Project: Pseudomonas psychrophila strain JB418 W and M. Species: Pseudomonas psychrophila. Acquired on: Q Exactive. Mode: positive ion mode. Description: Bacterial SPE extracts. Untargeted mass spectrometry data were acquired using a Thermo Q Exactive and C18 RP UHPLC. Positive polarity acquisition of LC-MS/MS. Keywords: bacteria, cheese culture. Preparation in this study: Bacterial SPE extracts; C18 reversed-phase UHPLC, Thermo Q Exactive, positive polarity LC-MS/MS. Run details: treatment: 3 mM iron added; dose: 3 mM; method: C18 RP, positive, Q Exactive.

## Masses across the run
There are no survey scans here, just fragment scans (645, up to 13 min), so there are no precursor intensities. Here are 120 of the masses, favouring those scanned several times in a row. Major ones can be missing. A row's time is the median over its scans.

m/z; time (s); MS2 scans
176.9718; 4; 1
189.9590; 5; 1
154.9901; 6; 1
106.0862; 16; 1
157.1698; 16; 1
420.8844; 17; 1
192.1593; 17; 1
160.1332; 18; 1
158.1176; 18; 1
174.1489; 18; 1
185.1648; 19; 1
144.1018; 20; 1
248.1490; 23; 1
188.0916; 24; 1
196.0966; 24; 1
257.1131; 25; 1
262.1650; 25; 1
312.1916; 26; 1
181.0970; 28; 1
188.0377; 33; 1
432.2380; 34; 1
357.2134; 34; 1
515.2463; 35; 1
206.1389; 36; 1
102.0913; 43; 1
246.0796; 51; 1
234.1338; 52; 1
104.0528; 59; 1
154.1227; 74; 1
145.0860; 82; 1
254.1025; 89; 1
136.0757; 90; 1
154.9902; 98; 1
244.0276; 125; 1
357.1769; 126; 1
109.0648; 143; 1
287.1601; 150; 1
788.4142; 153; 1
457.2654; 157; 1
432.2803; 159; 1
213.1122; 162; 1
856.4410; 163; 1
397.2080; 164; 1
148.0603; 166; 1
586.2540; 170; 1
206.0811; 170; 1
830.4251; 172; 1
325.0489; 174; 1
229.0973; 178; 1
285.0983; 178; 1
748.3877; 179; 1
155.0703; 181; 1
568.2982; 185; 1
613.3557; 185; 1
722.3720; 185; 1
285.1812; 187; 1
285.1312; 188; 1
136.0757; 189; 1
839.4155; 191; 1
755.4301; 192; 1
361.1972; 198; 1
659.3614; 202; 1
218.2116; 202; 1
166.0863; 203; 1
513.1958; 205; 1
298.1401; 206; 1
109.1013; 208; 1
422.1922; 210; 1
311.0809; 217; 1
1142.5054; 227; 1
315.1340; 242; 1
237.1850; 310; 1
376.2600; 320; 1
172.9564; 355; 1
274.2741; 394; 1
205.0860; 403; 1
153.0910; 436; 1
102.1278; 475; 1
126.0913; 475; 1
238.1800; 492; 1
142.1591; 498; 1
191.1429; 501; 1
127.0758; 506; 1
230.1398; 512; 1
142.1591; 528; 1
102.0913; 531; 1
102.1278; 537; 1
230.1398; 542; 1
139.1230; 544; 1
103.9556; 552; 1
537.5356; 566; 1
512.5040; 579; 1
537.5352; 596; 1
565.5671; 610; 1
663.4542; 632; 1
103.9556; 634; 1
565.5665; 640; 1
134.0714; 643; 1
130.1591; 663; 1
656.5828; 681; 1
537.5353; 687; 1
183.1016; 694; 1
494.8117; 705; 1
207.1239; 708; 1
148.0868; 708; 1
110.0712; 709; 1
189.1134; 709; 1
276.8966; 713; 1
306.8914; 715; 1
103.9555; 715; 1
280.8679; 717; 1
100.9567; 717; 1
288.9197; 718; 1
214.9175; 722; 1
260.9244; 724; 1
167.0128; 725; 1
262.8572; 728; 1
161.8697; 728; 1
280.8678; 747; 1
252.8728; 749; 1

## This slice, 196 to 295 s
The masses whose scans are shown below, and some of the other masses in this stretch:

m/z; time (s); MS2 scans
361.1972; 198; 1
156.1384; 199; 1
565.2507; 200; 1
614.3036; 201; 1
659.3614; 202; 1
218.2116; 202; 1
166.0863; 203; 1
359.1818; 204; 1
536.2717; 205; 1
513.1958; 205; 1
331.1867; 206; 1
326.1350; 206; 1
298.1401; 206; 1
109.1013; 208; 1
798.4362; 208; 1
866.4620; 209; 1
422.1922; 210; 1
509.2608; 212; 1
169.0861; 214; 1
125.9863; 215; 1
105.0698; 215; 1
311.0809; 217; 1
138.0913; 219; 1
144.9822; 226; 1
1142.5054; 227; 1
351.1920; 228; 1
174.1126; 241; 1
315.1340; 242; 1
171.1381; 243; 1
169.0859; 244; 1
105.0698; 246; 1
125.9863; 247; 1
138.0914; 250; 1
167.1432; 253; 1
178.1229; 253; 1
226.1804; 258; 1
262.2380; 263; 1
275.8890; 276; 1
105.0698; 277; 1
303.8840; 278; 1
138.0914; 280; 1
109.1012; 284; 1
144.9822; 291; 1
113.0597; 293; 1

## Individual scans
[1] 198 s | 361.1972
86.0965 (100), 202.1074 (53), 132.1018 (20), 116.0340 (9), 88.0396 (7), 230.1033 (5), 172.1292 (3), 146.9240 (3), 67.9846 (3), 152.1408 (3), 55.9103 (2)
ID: Candidate ion formulas, none certain: C16H29N2O7+ 0.68. If right, neutral C16H28N2O7, [M+H]+. If C16H29N2O7+: fragments: 230.1033 C10H16NO5+, 202.1074 C9H16NO4+, 132.1018 C6H14NO2+, 116.0340 C4H6NO3+, 88.0396 C3H6NO2+, 86.0965 C5H12N+.

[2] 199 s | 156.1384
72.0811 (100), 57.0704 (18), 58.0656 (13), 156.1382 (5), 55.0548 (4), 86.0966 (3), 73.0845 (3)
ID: Ion formula C9H18NO+; adduct and structure open. Confidence 0.99.
Chance of each structure: Imagabalin, CCCC(C)CC(N)CC(=O)O as [M+H-H2O]+, p=0.25; 3-methyl-N-(2-methylprop-2-enyl)butanamide, C=C(C)CNC(=O)CC(C)C as [M+H]+, p=0.05; other, p=0.70
Peaks: 57.0704 = C4H9+ (loss of C5H9NO); 58.0656 = C3H8N+ (loss of C6H10O); 72.0811 = C4H10N+ (loss of C5H8O); 156.1382 = C9H18NO+ precursor

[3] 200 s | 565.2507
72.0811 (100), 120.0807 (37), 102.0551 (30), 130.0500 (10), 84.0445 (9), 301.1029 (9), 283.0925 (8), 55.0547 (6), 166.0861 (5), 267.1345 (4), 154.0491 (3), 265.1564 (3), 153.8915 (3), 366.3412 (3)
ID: Low-mass fragments fit 130.0500 C5H8NO3+, 120.0807 C8H10N+, 102.0551 C4H8NO2+, 84.0445 C4H6NO+, 72.0811 C4H10N+, 55.0547 C4H7+. Often a marker: 120.0807 (phenylalanine immonium); isomers are possible. Candidate ion formulas, none certain: C26H37N4O10+ 0.14.

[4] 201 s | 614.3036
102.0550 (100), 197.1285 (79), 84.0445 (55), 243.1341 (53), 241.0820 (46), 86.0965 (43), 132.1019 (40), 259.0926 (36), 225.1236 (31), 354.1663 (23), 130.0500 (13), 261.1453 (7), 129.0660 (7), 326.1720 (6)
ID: C27H44N5O11+; most likely C27H43N5O11 as [M+H]+. No structure assigned. Confidence 0.96.
Chance of each structure for C27H43N5O11 [M+H]+: CC(C)CC(NC(=O)C(CCC(=O)O)NC(=O)C(CCC(=O)O)NC(=O)C(CC(C)C)NC(=O)C1CCC(=O)N1)C(=O)O (in silico), p=0.11; CCC(C)C(NC(=O)C(CCC(=O)O)NC(=O)C(CCC(=O)O)NC(=O)C(NC(=O)C1CCC(=O)N1)C(C)CC)C(=O)O (in silico), p=0.05; other, p=0.84
Peaks: 84.0445 = C4H6NO+; 86.0965 = C5H12N+; 102.0550 = C4H8NO2+; 129.0660 = C5H9N2O2+; 130.0500 = C5H8NO3+; 132.1019 = C6H14NO2+; 197.1285 = C10H17N2O2+; 225.1236 = C11H17N2O3+; 241.0820 = C10H13N2O5+; 243.1341 = C11H19N2O4+; 259.0926 = C10H15N2O6+; 261.1453 = C11H21N2O5+; 326.1720 = C15H24N3O5+; 354.1663 = C16H24N3O6+

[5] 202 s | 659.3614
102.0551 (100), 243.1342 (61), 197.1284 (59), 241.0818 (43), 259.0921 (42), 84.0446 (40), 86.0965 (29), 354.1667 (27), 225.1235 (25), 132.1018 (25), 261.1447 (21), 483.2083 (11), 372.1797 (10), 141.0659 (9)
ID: Candidate ion formulas, none certain: C29H51N6O11+ 0.53. If right, neutral C29H50N6O11, [M+H]+. If C29H51N6O11+: peaks explained: 483.2083 C21H31N4O9+, 354.1667 C16H24N3O6+, 261.1447 C11H21N2O5+, 259.0921 C10H15N2O6+, 243.1342 C11H19N2O4+, 241.0818 C10H13N2O5+, 225.1235 C11H17N2O3+, 197.1284 C10H17N2O2+, 141.0659 C6H9N2O2+, 132.1018 C6H14NO2+, 102.0551 C4H8NO2+, 86.0965 C5H12N+, 84.0446 C4H6NO+.

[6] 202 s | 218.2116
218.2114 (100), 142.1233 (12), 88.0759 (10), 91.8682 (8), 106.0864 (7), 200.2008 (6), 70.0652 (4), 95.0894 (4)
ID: Ion formula C12H28NO2+; adduct and structure open. Confidence 0.96.
Peaks: 70.0652 = C4H8N+; 88.0759 = C4H10NO+; 106.0864 = C4H12NO2+; 200.2008 = C12H26NO+ (loss of H2O); 218.2114 = C12H28NO2+ precursor

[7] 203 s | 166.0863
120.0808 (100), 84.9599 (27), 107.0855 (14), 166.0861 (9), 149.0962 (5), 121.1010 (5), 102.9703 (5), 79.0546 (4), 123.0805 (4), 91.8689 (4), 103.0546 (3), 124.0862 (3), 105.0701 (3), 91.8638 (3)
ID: C9H12NO2+; most likely C9H11NO2 as [M+H]+. No structure assigned. Confidence 0.94.
Chance of each structure for C9H11NO2 [M+H]+: Phenylalanine, NC(Cc1ccccc1)C(=O)O, p=0.20; other, p=0.80
Peaks: 79.0546 = C6H7+ (loss of C3H5NO2); 107.0855 = C8H11+ (loss of CHNO2); 120.0808 = C8H10N+ (loss of CH2O2); 166.0861 = C9H12NO2+ precursor

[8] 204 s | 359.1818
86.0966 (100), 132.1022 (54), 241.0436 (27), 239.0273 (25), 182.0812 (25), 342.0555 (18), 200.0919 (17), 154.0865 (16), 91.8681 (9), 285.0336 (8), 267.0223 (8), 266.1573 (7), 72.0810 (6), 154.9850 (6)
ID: C16H27N2O7+; most likely C16H26N2O7 as [M+H]+. No structure assigned. Confidence 0.92.
Peaks: 72.0810 = C4H10N+; 86.0966 = C5H12N+; 132.1022 = C6H14NO2+; 154.0865 = C8H12NO2+; 182.0812 = C9H12NO3+; 200.0919 = C9H14NO4+

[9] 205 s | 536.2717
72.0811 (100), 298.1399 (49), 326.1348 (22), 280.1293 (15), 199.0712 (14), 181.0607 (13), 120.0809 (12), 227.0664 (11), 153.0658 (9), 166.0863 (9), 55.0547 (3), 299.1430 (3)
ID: Best ion formula, uncertain: C25H38N5O8+. Confidence 0.55.
Peaks: 72.0811 = C4H10N+; 120.0809 = C8H10N+; 153.0658 = C7H9N2O2+; 166.0863 = C9H12NO2+; 181.0607 = C8H9N2O3+; 199.0712 = C8H11N2O4+; 227.0664 = C9H11N2O5+; 280.1293 = C13H18N3O4+; 298.1399 = C13H20N3O5+; 326.1348 = C14H20N3O6+

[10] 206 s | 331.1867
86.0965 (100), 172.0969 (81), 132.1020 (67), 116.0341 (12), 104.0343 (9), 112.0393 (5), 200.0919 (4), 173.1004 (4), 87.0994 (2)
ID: C15H27N2O6+; most likely C15H26N2O6 as [M+H]+. No structure assigned. Confidence 0.99.
Peaks: 86.0965 = C5H12N+; 104.0343 = C3H6NO3+; 112.0393 = C5H6NO2+; 116.0341 = C4H6NO3+; 132.1020 = C6H14NO2+; 172.0969 = C8H14NO3+

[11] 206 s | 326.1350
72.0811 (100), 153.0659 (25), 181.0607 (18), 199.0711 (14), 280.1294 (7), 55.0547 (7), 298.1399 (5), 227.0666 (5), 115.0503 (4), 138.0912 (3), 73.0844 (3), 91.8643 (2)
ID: Best ion formula, uncertain: C14H20N3O6+. Confidence 0.84.
Peaks: 55.0547 = C4H7+; 72.0811 = C4H10N+; 115.0503 = C4H7N2O2+; 153.0659 = C7H9N2O2+; 181.0607 = C8H9N2O3+; 199.0711 = C8H11N2O4+; 227.0666 = C9H11N2O5+ (loss of C5H9NO); 280.1294 = C13H18N3O4+ (loss of CH2O2); 298.1399 = C13H20N3O5+ (loss of CO)

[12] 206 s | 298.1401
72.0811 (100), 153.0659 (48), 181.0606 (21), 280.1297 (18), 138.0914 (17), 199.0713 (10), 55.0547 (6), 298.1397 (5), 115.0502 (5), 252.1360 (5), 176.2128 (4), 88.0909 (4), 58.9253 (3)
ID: Ion formula C13H20N3O5+; adduct and structure open. Confidence 0.96.
Peaks: 55.0547 = C4H7+; 72.0811 = C4H10N+; 115.0502 = C4H7N2O2+; 138.0914 = C8H12NO+; 153.0659 = C7H9N2O2+; 181.0606 = C8H9N2O3+; 199.0713 = C8H11N2O4+ (loss of C5H9NO); 280.1297 = C13H18N3O4+ (loss of H2O); 298.1397 = C13H20N3O5+ precursor

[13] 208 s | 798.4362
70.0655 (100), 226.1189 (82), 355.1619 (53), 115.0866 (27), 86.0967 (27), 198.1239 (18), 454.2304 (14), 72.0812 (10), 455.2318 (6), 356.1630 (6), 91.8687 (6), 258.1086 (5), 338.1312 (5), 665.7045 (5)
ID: Low-mass fragments fit 115.0866 C5H11N2O+, 86.0967 C5H12N+, 72.0812 C4H10N+, 70.0655 C4H8N+. Often a marker: 86.0967 (leucine or isoleucine immonium), 70.0655 (proline immonium); isomers are possible.

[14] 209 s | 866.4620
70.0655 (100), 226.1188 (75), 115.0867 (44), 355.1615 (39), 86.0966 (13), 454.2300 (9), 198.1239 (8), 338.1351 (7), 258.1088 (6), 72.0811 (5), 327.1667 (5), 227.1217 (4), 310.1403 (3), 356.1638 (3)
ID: Ion formula C39H64N9O13+; adduct and structure open. Confidence 0.93. Likely class: Polypeptides.
Peaks: 70.0655 = C4H8N+; 72.0811 = C4H10N+; 86.0966 = C5H12N+; 115.0867 = C5H11N2O+; 198.1239 = C9H16N3O2+; 226.1188 = C10H16N3O3+; 258.1088 = C10H16N3O5+

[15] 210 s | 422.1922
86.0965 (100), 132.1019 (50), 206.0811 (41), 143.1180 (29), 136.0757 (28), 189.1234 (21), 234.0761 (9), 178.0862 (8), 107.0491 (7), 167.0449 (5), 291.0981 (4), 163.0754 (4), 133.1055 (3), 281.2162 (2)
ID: C20H28N3O7+; most likely C20H27N3O7 as [M+H]+. No structure assigned. Confidence 0.99.
Peaks: 86.0965 = C5H12N+; 107.0491 = C7H7O+; 132.1019 = C6H14NO2+; 136.0757 = C8H10NO+; 143.1180 = C7H15N2O+; 167.0449 = C7H7N2O3+; 178.0862 = C10H12NO2+; 189.1234 = C8H17N2O3+; 206.0811 = C11H12NO3+; 234.0761 = C12H12NO4+; 291.0981 = C14H15N2O5+

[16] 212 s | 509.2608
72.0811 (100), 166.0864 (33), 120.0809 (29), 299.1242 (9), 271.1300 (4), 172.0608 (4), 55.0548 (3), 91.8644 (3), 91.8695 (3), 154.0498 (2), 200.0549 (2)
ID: Low-mass fragments fit 166.0864 C9H12NO2+, 120.0809 C8H10N+, 72.0811 C4H10N+. Often a marker: 120.0809 (phenylalanine immonium); isomers are possible.

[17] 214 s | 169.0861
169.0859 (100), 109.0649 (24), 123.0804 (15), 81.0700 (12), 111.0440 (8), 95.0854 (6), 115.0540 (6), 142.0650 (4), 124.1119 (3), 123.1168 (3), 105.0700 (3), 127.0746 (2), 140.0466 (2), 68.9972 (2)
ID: C9H13O3+; most likely C9H12O3 as [M+H]+. No structure assigned. Confidence 0.76.
Chance of each structure for C9H12O3 [M+H]+: 3-methyl-2-(3-oxobutyl)-2H-furan-5-one, CC(=O)CCC1OC(=O)C=C1C, p=0.15; CC(=O)CCC1=C(C)COC1=O (in silico), p=0.08; 3,5-dimethyl-5-(2-oxopropyl)furan-2-one, CC(=O)CC1(C)C=C(C)C(=O)O1, p=0.05; 2-(3-oxobutyl)cyclopentane-1,3-dione, CC(=O)CCC1C(=O)CCC1=O, p=0.03; other, p=0.69
Peaks: 68.9972 = C3HO2+; 81.0700 = C6H9+ (loss of C3H4O3); 95.0854 = C7H11+ (loss of C2H2O3); 105.0700 = C8H9+ (loss of CH2O2 + H2O); 109.0649 = C7H9O+ (loss of C2H4O2); 111.0440 = C6H7O2+ (loss of C3H6O); 115.0540 = C9H7+ (loss of 3 H2O); 123.0804 = C8H11O+ (loss of CH2O2); 127.0746 = C7H11O2+ (loss of C2H2O); 169.0859 = C9H13O3+ precursor

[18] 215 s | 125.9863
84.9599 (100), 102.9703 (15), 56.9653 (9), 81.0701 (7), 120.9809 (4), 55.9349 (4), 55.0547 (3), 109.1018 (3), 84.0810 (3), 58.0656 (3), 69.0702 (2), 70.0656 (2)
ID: Reads as calcium adduct ion (CaC3H4NO2+). Confidence 0.65.

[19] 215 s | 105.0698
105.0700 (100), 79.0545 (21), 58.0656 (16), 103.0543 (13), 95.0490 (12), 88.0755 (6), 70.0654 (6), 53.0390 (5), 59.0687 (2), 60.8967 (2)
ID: Low-mass fragments fit 103.0543 C8H7+, 79.0545 C6H7+, 53.0390 C4H5+.

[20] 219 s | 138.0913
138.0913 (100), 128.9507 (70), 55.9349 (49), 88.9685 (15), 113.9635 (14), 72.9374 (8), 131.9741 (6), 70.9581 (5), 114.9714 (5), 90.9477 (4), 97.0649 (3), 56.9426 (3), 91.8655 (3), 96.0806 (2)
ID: Likely inorganic or metal-containing ion. Confidence 0.80.

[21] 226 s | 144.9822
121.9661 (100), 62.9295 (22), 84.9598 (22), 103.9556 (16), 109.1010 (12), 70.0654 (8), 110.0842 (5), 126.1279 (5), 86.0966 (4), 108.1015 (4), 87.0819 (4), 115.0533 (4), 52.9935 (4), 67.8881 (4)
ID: Likely inorganic or metal-containing ion. Confidence 0.80.

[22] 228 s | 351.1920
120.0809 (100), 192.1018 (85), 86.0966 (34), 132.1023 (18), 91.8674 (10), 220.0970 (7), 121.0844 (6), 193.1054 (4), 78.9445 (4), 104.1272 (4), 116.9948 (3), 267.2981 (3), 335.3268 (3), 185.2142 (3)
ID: C18H27N2O5+; most likely C18H26N2O5 as [M+H]+. No structure assigned. Confidence 0.99.
Peaks: 86.0966 = C5H12N+; 120.0809 = C8H10N+; 132.1023 = C6H14NO2+; 192.1018 = C11H14NO2+; 220.0970 = C12H14NO3+

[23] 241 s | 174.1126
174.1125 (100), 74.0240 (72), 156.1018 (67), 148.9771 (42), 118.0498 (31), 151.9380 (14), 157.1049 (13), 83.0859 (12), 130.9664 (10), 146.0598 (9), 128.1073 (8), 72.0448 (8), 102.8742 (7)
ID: C8H16NO3+; most likely C8H15NO3 as [M+H]+. No structure assigned. Confidence 0.92.
Peaks: 72.0448 = C3H6NO+; 74.0240 = C2H4NO2+; 83.0859 = C6H11+ (loss of C2H5NO3); 118.0498 = C4H8NO3+ (loss of C4H8); 128.1073 = C7H14NO+ (loss of CH2O2); 156.1018 = C8H14NO2+ (loss of H2O); 174.1125 = C8H16NO3+ precursor

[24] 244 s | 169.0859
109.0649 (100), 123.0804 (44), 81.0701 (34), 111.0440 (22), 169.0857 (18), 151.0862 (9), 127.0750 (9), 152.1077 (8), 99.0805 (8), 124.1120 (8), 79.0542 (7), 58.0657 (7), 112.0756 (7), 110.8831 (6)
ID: C9H13O3+; most likely C9H12O3 as [M+H]+. No structure assigned. Confidence 0.93.
Chance of each structure for C9H12O3 [M+H]+: 3-methyl-2-(3-oxobutyl)-2H-furan-5-one, CC(=O)CCC1OC(=O)C=C1C, p=0.40; 3,5-dimethyl-5-(2-oxopropyl)furan-2-one, CC(=O)CC1(C)C=C(C)C(=O)O1, p=0.10; CC(=O)CCC1=C(C)COC1=O (in silico), p=0.05; other, p=0.45
Peaks: 79.0542 = C6H7+ (loss of C3H6O3); 81.0701 = C6H9+ (loss of C3H4O3); 99.0805 = C6H11O+ (loss of C3H2O2); 109.0649 = C7H9O+ (loss of C2H4O2); 111.0440 = C6H7O2+ (loss of C3H6O); 123.0804 = C8H11O+ (loss of CH2O2); 127.0750 = C7H11O2+ (loss of C2H2O); 169.0857 = C9H13O3+ precursor

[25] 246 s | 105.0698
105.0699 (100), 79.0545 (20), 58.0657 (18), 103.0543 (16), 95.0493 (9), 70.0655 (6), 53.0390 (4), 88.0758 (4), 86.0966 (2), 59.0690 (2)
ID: Low-mass fragments fit 103.0543 C8H7+, 79.0545 C6H7+, 53.0390 C4H5+.

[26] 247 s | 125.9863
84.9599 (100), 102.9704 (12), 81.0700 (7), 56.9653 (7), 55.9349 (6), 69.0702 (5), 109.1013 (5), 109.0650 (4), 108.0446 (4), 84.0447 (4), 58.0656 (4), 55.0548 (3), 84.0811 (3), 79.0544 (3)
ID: Reads as calcium adduct ion (CaC3H4NO2+). Confidence 0.65.

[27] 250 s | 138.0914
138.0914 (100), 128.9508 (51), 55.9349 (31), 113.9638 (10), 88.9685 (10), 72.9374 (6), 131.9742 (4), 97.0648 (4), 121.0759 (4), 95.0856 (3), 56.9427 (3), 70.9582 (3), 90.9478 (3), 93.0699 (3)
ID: Likely inorganic or metal-containing ion. Confidence 0.80.

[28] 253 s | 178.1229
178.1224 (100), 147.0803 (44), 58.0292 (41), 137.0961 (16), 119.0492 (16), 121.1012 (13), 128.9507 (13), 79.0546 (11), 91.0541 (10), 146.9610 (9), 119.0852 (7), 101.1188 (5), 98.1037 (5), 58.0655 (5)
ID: Ion formula C11H16NO+; adduct and structure open. Confidence 1.00.
Peaks: 58.0292 = C2H4NO+; 58.0655 = C3H8N+; 79.0546 = C6H7+ (loss of C5H9NO); 91.0541 = C7H7+ (loss of C4H9NO); 119.0492 = C8H7O+ (loss of C3H9N); 119.0852 = C9H11+ (loss of C2H5NO); 121.1012 = C9H13+ (loss of C2H3NO); 137.0961 = C9H13O+ (loss of C2H3N); 147.0803 = C10H11O+ (loss of CH5N); 178.1224 = C11H16NO+ precursor

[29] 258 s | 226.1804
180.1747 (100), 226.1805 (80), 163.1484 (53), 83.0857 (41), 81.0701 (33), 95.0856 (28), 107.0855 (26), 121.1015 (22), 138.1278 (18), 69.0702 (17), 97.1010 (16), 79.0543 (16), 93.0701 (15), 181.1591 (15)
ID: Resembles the [M+H-H2O]+ spectrum of FA 13:1;O2 (m/z 227.1642); the precursor differs by +HN -O. Ion formula C13H24NO2+. Reads as O replaced by NH (such as acid to amide). Treat the relationship as a lead only.
Peaks: 69.0702 = C5H9+; 79.0543 = C6H7+; 81.0701 = C6H9+; 83.0857 = C6H11+; 93.0701 = C7H9+; 95.0856 = C7H11+; 97.1010 = C7H13+; 107.0855 = C8H11+; 121.1015 = C9H13+; 138.1278 = C9H16N+ (loss of C4H8O2); 163.1484 = C12H19+ (loss of CH5NO2); 180.1747 = C12H22N+ (loss of CH2O2); 181.1591 = C12H21O+ (loss of CH3NO); 226.1805 = C13H24NO2+ precursor

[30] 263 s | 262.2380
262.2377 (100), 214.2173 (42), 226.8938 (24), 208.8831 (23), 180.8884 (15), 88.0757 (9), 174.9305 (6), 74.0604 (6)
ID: Ion formula C14H32NO3+; adduct and structure open. This scan alone may not settle the call.

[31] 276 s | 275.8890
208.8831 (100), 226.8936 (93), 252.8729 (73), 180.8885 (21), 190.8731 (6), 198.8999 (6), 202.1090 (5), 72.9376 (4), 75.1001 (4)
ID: Likely inorganic or metal-containing ion. Confidence 0.80.

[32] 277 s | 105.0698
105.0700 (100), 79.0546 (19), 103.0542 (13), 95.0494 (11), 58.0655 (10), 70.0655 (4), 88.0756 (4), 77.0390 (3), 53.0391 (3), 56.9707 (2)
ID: Losses from the precursor: C2H4 to 77.0390. Low-mass fragments fit 103.0542 C8H7+, 79.0546 C6H7+, 77.0390 C6H5+.

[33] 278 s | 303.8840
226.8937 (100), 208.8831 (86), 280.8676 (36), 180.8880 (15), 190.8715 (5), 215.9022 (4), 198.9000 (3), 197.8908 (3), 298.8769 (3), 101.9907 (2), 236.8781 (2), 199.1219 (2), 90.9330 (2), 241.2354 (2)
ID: Likely inorganic or metal-containing ion. Confidence 0.80.

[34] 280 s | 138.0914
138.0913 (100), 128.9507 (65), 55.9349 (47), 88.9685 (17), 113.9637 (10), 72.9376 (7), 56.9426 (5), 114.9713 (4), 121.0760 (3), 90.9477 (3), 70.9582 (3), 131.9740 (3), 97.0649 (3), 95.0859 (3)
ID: Likely inorganic or metal-containing ion. Confidence 0.80.

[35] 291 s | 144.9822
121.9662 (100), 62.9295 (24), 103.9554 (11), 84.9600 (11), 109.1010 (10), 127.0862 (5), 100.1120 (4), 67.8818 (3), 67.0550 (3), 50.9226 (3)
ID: Likely inorganic or metal-containing ion. Confidence 0.80.

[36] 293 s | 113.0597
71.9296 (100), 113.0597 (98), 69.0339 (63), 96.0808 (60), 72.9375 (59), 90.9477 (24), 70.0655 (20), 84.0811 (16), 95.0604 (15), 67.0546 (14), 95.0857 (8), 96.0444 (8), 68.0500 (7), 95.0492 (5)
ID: Losses from the precursor: CH2O2 to 67.0546. Low-mass fragments fit 95.0492 C6H7O+, 69.0339 C4H5O+, 68.0500 C4H6N+, 67.0546 C5H7+.

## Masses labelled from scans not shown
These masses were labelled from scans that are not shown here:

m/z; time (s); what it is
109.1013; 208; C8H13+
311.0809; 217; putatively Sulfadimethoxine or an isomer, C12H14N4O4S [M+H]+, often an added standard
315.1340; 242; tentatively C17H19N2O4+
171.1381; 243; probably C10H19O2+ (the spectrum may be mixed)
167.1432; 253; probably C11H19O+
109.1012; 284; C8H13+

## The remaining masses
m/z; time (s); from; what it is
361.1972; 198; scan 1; unassigned
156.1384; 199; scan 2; C9H18NO+
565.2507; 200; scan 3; unassigned
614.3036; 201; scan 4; probably C27H43N5O11 [M+H]+
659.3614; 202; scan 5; unassigned
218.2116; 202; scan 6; C12H28NO2+
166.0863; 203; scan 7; probably C9H11NO2 [M+H]+
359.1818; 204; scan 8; probably C16H26N2O7 [M+H]+
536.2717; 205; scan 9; tentatively C25H38N5O8+
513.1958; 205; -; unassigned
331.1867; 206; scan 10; probably C15H26N2O6 [M+H]+
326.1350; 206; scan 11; tentatively C14H20N3O6+
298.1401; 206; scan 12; C13H20N3O5+
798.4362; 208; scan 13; unassigned
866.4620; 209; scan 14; C39H64N9O13+
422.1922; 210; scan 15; probably C20H27N3O7 [M+H]+
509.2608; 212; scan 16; unassigned
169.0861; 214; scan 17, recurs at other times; probably C9H12O3 [M+H]+ (perhaps background, or a peak's tail)
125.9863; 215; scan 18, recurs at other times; probably a calcium adduct ion (perhaps background, or a peak's tail)
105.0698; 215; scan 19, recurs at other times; unassigned (perhaps background, or a peak's tail)
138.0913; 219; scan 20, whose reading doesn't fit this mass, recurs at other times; unassigned (perhaps background, or a peak's tail)
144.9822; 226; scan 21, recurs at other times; probably an inorganic or metal-containing ion (perhaps background, or a peak's tail)
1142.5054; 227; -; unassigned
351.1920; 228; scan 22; probably C18H26N2O5 [M+H]+
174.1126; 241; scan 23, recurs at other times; probably C8H15NO3 [M+H]+ (perhaps background, or a peak's tail)
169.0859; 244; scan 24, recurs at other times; probably C9H12O3 [M+H]+ (perhaps background, or a peak's tail)
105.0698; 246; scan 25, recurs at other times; unassigned (perhaps background, or a peak's tail)
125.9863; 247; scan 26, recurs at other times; probably a calcium adduct ion (perhaps background, or a peak's tail)
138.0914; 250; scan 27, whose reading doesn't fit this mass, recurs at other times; unassigned (perhaps background, or a peak's tail)
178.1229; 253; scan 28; C11H16NO+
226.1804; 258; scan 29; C13H24NO2+
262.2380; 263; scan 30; probably C14H32NO3+
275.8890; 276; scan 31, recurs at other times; probably an inorganic or metal-containing ion (perhaps background, or a peak's tail)
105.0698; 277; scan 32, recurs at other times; unassigned (perhaps background, or a peak's tail)
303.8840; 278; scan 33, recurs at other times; probably an inorganic or metal-containing ion (perhaps background, or a peak's tail)
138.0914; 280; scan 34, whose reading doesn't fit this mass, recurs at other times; unassigned (perhaps background, or a peak's tail)
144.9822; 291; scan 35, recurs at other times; probably an inorganic or metal-containing ion (perhaps background, or a peak's tail)
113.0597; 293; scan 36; unassigned